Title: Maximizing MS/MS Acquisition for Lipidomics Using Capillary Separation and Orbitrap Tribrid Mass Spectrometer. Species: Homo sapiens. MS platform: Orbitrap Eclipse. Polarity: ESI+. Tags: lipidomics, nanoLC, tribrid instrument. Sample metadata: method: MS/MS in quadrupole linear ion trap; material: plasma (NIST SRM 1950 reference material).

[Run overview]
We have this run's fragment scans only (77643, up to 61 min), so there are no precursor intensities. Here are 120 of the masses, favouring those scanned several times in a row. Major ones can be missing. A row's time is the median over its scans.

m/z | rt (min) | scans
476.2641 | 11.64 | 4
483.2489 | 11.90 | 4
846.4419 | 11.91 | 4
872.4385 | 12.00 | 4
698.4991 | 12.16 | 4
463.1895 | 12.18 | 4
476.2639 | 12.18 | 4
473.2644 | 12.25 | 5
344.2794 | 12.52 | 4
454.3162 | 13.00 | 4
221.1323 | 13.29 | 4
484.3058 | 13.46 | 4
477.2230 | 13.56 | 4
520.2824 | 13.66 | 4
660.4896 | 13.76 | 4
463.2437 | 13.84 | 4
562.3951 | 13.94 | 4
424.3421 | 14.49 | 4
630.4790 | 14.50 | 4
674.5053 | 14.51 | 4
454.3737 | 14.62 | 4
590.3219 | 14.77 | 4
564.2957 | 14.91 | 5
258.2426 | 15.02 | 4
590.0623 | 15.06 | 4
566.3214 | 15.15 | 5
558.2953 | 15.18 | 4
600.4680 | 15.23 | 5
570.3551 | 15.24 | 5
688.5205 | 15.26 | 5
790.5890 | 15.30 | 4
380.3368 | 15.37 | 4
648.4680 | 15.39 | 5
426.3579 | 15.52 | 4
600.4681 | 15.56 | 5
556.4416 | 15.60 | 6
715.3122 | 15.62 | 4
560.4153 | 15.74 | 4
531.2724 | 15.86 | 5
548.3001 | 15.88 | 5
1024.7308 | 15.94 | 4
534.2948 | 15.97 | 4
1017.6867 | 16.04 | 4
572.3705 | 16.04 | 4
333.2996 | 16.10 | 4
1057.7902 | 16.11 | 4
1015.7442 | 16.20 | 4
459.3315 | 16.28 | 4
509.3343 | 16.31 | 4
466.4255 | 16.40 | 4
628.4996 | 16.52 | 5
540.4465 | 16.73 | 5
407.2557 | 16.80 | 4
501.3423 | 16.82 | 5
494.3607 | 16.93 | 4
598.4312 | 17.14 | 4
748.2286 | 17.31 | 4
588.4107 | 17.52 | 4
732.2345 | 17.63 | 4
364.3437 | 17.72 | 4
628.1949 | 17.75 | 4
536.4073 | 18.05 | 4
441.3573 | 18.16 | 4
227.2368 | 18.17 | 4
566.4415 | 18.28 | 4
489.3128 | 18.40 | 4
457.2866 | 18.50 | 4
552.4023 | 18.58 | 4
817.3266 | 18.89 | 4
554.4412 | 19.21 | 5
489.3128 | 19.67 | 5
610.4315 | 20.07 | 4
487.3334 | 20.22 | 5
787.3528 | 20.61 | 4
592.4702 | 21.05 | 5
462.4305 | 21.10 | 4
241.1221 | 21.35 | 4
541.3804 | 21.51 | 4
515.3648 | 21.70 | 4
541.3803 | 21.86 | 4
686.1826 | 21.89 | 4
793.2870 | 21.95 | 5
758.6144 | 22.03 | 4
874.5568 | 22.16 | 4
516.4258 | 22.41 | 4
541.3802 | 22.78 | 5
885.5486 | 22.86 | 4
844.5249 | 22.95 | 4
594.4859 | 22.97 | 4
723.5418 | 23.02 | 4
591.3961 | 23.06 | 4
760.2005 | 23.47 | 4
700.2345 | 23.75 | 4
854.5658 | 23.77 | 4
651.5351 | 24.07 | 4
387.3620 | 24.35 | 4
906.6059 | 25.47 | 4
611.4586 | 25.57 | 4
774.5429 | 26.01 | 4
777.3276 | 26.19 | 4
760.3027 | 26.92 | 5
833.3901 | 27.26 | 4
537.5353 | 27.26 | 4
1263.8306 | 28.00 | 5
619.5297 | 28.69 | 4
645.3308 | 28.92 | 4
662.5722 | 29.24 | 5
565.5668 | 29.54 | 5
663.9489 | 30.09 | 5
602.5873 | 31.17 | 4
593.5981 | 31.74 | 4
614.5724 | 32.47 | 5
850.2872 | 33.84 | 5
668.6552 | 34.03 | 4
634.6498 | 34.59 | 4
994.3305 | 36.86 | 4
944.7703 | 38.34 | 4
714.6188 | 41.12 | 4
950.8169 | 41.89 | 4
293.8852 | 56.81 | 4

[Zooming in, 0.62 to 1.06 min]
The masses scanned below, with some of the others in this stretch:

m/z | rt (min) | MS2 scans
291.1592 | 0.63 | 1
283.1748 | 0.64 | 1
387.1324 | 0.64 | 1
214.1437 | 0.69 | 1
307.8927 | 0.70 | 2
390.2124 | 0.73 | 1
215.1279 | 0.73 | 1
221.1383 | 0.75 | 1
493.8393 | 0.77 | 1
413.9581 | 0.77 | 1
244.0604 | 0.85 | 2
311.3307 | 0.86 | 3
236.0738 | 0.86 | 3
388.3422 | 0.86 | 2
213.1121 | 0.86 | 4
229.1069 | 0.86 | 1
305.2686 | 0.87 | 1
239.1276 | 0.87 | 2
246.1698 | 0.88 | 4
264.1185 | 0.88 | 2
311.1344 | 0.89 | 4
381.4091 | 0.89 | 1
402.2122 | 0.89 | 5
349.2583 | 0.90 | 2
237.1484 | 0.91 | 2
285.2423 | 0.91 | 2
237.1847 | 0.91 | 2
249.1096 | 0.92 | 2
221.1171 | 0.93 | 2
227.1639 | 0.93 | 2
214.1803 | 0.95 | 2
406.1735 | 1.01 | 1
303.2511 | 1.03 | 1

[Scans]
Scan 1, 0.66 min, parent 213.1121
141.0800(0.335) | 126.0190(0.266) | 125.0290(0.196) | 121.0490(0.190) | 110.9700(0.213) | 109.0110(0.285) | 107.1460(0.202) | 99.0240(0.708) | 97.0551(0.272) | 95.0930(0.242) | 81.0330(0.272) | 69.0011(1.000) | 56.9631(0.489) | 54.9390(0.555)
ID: Best ion formula, uncertain: C11H17O4+. Some main peaks are unassigned, so the spectrum may be mixed.

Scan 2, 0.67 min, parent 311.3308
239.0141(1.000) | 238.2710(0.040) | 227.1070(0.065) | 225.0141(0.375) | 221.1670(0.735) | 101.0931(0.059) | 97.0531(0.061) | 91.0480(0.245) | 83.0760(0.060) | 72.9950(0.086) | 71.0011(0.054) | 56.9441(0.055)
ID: Likely siloxane background ion. This scan alone may not settle the call. (p = 0.93)

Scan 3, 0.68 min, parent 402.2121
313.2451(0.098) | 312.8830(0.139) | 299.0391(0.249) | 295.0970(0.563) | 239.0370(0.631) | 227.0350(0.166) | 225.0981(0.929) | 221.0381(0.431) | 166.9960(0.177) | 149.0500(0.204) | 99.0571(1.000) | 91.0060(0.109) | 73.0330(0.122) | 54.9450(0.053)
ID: Best ion formula, uncertain: C19H32NO8+. This scan alone may not settle the call. Some main peaks are unassigned, so the spectrum may be mixed.

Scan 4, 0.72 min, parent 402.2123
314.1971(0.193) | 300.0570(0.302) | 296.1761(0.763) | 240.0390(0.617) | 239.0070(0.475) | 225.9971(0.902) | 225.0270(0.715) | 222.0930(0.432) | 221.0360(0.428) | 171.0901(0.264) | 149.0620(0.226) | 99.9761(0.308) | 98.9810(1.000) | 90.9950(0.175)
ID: Likely siloxane background ion. This scan alone may not settle the call. (p = 0.93)

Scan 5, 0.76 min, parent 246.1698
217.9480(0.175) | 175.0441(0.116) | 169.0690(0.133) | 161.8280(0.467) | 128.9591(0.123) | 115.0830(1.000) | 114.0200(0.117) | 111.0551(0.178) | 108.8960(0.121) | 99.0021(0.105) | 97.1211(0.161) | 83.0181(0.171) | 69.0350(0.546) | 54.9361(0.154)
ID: Best ion formula, uncertain: C12H24NO4+. Some main peaks are unassigned, so the spectrum may be mixed.

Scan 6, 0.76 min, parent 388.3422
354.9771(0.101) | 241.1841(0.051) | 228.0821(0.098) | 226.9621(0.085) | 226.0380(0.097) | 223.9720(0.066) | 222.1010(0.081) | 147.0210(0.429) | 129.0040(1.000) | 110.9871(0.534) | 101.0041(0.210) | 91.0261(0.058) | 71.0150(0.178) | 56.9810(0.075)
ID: Best ion formula, uncertain: C22H46NO4+. This scan alone may not settle the call. Some main peaks are unassigned, so the spectrum may be mixed.

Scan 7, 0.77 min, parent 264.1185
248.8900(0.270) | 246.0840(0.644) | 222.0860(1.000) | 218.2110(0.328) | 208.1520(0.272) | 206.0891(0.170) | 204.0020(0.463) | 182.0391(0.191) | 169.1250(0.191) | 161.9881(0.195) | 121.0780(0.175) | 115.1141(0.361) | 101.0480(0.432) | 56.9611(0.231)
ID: No confident match or formula.

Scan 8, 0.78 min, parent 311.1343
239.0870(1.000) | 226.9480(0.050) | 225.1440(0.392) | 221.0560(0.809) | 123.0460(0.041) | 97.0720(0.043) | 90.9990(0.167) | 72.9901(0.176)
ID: Likely siloxane background ion. This scan alone may not settle the call. (p = 0.93)

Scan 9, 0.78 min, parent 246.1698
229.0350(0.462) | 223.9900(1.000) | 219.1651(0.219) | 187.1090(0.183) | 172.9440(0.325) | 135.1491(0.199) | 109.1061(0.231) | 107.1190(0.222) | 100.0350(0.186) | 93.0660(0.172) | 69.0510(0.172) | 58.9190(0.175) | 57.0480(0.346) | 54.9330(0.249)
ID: Best ion formula, uncertain: C12H24NO4+. Some main peaks are unassigned, so the spectrum may be mixed.

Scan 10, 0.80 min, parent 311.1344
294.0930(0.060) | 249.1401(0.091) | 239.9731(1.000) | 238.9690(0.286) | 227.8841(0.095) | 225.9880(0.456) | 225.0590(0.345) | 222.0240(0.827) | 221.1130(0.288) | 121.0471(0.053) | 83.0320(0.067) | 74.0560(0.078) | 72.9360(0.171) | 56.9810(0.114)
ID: Likely siloxane background ion. This scan alone may not settle the call. (p = 0.93)

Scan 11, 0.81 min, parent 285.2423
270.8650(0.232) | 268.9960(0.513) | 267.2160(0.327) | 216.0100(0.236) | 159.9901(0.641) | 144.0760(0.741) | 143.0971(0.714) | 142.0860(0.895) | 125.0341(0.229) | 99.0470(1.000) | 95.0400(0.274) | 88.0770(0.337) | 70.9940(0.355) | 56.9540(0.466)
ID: Unassigned.

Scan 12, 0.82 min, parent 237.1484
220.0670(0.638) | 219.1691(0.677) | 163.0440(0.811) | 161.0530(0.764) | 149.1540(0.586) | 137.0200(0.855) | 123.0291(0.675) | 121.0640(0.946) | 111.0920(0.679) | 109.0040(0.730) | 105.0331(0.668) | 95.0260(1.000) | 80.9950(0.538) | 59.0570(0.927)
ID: Best ion formula, uncertain: C14H21O3+. Some main peaks are unassigned, so the spectrum may be mixed.

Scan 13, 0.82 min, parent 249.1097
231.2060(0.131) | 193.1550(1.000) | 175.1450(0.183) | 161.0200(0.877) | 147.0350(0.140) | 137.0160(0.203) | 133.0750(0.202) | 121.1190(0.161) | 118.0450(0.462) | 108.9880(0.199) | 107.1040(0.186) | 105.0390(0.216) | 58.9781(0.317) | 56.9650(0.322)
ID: Best ion formula, uncertain: C12H18NaO4+. This ion alone may not settle the call. Some main peaks are unassigned, so the spectrum may be mixed.

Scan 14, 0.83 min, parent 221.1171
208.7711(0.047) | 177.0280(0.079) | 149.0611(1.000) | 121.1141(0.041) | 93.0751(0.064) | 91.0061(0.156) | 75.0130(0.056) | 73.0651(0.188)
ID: Best ion formula, uncertain: C13H17O3+.

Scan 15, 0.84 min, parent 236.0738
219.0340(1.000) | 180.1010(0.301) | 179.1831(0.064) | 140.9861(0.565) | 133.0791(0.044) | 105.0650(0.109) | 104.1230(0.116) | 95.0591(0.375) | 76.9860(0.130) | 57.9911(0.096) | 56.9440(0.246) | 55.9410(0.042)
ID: Best ion formula, uncertain: C12H14NO2S+.

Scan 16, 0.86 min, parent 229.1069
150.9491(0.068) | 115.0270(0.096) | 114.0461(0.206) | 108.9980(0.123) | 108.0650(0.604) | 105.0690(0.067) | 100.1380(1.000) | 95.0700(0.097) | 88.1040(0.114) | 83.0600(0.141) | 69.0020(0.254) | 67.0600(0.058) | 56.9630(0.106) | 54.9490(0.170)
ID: Not annotated.

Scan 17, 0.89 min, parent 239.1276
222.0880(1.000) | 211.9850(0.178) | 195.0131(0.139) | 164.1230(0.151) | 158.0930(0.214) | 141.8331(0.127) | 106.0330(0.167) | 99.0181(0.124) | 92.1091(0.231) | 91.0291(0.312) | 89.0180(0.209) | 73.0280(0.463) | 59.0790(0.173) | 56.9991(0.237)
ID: Best ion formula, uncertain: C13H19O4+. Some main peaks are unassigned, so the spectrum may be mixed.

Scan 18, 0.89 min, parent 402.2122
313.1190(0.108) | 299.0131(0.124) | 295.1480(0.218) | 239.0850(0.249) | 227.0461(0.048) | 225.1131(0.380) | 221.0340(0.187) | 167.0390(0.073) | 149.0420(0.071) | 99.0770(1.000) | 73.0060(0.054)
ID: Likely siloxane background ion. This scan alone may not settle the call. (p = 0.93)

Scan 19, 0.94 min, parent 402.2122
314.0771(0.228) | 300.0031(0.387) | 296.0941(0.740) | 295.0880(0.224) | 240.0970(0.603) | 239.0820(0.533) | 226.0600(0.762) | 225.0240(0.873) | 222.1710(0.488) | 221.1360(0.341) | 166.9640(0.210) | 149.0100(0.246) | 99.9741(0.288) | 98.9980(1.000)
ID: Likely siloxane background ion. This scan alone may not settle the call. (p = 0.93)

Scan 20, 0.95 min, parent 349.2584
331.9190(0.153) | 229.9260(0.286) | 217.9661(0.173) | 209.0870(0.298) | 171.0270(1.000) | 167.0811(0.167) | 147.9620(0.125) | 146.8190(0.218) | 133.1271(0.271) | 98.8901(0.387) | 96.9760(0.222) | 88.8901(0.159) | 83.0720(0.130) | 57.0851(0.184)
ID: Unassigned.

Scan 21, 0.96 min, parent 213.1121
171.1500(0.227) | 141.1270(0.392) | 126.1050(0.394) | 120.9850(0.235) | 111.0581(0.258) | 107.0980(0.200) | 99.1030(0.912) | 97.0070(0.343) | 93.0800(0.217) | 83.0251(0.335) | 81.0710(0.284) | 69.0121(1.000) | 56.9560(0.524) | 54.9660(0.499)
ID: Not annotated.

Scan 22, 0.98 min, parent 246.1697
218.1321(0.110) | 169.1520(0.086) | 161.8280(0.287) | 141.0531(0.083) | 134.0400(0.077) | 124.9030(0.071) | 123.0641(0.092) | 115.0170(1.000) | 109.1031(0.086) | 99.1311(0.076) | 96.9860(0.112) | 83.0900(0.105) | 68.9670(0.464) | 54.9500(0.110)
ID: Best ion formula, uncertain: C12H24NO4+.

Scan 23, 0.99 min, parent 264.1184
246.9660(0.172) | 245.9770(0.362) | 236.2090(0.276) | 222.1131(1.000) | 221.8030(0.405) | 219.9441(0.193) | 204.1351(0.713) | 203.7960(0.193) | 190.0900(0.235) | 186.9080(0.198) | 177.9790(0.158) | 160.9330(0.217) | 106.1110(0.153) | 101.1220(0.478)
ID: Not annotated.

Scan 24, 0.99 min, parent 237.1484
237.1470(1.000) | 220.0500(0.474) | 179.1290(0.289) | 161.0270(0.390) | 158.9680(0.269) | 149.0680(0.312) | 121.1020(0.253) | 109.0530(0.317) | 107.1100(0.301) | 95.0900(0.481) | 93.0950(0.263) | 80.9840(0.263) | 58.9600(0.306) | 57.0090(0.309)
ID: Best ion formula, uncertain: C14H21O3+. Some main peaks are unassigned, so the spectrum may be mixed.

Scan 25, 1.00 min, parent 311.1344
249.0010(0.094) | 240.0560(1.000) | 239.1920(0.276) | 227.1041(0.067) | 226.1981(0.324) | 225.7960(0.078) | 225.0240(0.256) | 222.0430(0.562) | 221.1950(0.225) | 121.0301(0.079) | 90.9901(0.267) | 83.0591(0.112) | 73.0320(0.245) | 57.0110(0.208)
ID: Likely siloxane background ion. This scan alone may not settle the call. (p = 0.93)

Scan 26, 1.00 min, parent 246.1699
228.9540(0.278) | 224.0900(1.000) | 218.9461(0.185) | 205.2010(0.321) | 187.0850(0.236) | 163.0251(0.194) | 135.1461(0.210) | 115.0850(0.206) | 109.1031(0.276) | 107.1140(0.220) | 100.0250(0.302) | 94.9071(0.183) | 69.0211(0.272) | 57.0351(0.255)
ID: Best ion formula, uncertain: C12H24NO4+. Some main peaks are unassigned, so the spectrum may be mixed.

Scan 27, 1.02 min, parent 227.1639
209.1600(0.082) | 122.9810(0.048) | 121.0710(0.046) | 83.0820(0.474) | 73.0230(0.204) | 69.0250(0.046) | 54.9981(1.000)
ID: Ion formula C13H23O3+; adduct and structure open. This scan alone may not settle the call. Some main peaks are unassigned, so the spectrum may be mixed.

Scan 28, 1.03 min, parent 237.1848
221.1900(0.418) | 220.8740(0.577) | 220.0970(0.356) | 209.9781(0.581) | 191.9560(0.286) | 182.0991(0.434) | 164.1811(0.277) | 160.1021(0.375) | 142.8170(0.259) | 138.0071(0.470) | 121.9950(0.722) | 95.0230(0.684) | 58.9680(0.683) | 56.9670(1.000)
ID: Best ion formula, uncertain: C15H25O2+. Some main peaks are unassigned, so the spectrum may be mixed.

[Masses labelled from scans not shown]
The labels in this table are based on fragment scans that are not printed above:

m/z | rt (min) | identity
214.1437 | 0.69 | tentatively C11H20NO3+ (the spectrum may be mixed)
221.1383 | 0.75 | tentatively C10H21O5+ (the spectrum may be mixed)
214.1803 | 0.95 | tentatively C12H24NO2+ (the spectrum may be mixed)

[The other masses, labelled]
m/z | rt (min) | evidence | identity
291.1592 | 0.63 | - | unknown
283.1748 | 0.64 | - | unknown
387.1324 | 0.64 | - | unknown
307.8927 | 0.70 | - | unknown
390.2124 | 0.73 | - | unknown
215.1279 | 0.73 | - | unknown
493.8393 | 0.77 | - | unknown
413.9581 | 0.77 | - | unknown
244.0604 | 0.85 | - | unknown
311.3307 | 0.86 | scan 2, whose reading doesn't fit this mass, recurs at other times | unknown (perhaps background, or a peak's tail)
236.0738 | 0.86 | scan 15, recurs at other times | tentatively C12H14NO2S+ (perhaps background, or a peak's tail)
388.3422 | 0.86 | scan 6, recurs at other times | tentatively C22H46NO4+ (the spectrum may be mixed) (perhaps background, or a peak's tail)
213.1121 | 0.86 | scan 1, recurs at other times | tentatively C11H17O4+ (the spectrum may be mixed) (perhaps background, or a peak's tail)
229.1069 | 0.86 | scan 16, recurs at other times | unknown (perhaps background, or a peak's tail)
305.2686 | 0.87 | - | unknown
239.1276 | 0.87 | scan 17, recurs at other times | tentatively C13H19O4+ (the spectrum may be mixed) (perhaps background, or a peak's tail)
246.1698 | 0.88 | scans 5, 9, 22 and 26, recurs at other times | tentatively C12H24NO4+ (the spectrum may be mixed) (perhaps background, or a peak's tail)
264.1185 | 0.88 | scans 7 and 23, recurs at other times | unknown (perhaps background, or a peak's tail)
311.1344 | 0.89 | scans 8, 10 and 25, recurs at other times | probably a siloxane background ion (perhaps background, or a peak's tail)
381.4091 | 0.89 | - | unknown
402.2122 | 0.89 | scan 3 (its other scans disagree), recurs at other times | tentatively C19H32NO8+ (the spectrum may be mixed) (perhaps background, or a peak's tail)
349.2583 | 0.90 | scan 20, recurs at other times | unknown (perhaps background, or a peak's tail)
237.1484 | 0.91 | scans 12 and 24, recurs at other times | tentatively C14H21O3+ (the spectrum may be mixed) (perhaps background, or a peak's tail)
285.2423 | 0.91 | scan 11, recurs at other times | unknown (perhaps background, or a peak's tail)
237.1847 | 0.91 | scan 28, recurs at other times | tentatively C15H25O2+ (the spectrum may be mixed) (perhaps background, or a peak's tail)
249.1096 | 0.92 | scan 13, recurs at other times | tentatively C12H18NaO4+ (the spectrum may be mixed) (perhaps background, or a peak's tail)
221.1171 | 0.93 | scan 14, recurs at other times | tentatively C13H17O3+ (perhaps background, or a peak's tail)
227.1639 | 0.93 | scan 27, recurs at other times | probably C13H23O3+ (the spectrum may be mixed) (perhaps background, or a peak's tail)
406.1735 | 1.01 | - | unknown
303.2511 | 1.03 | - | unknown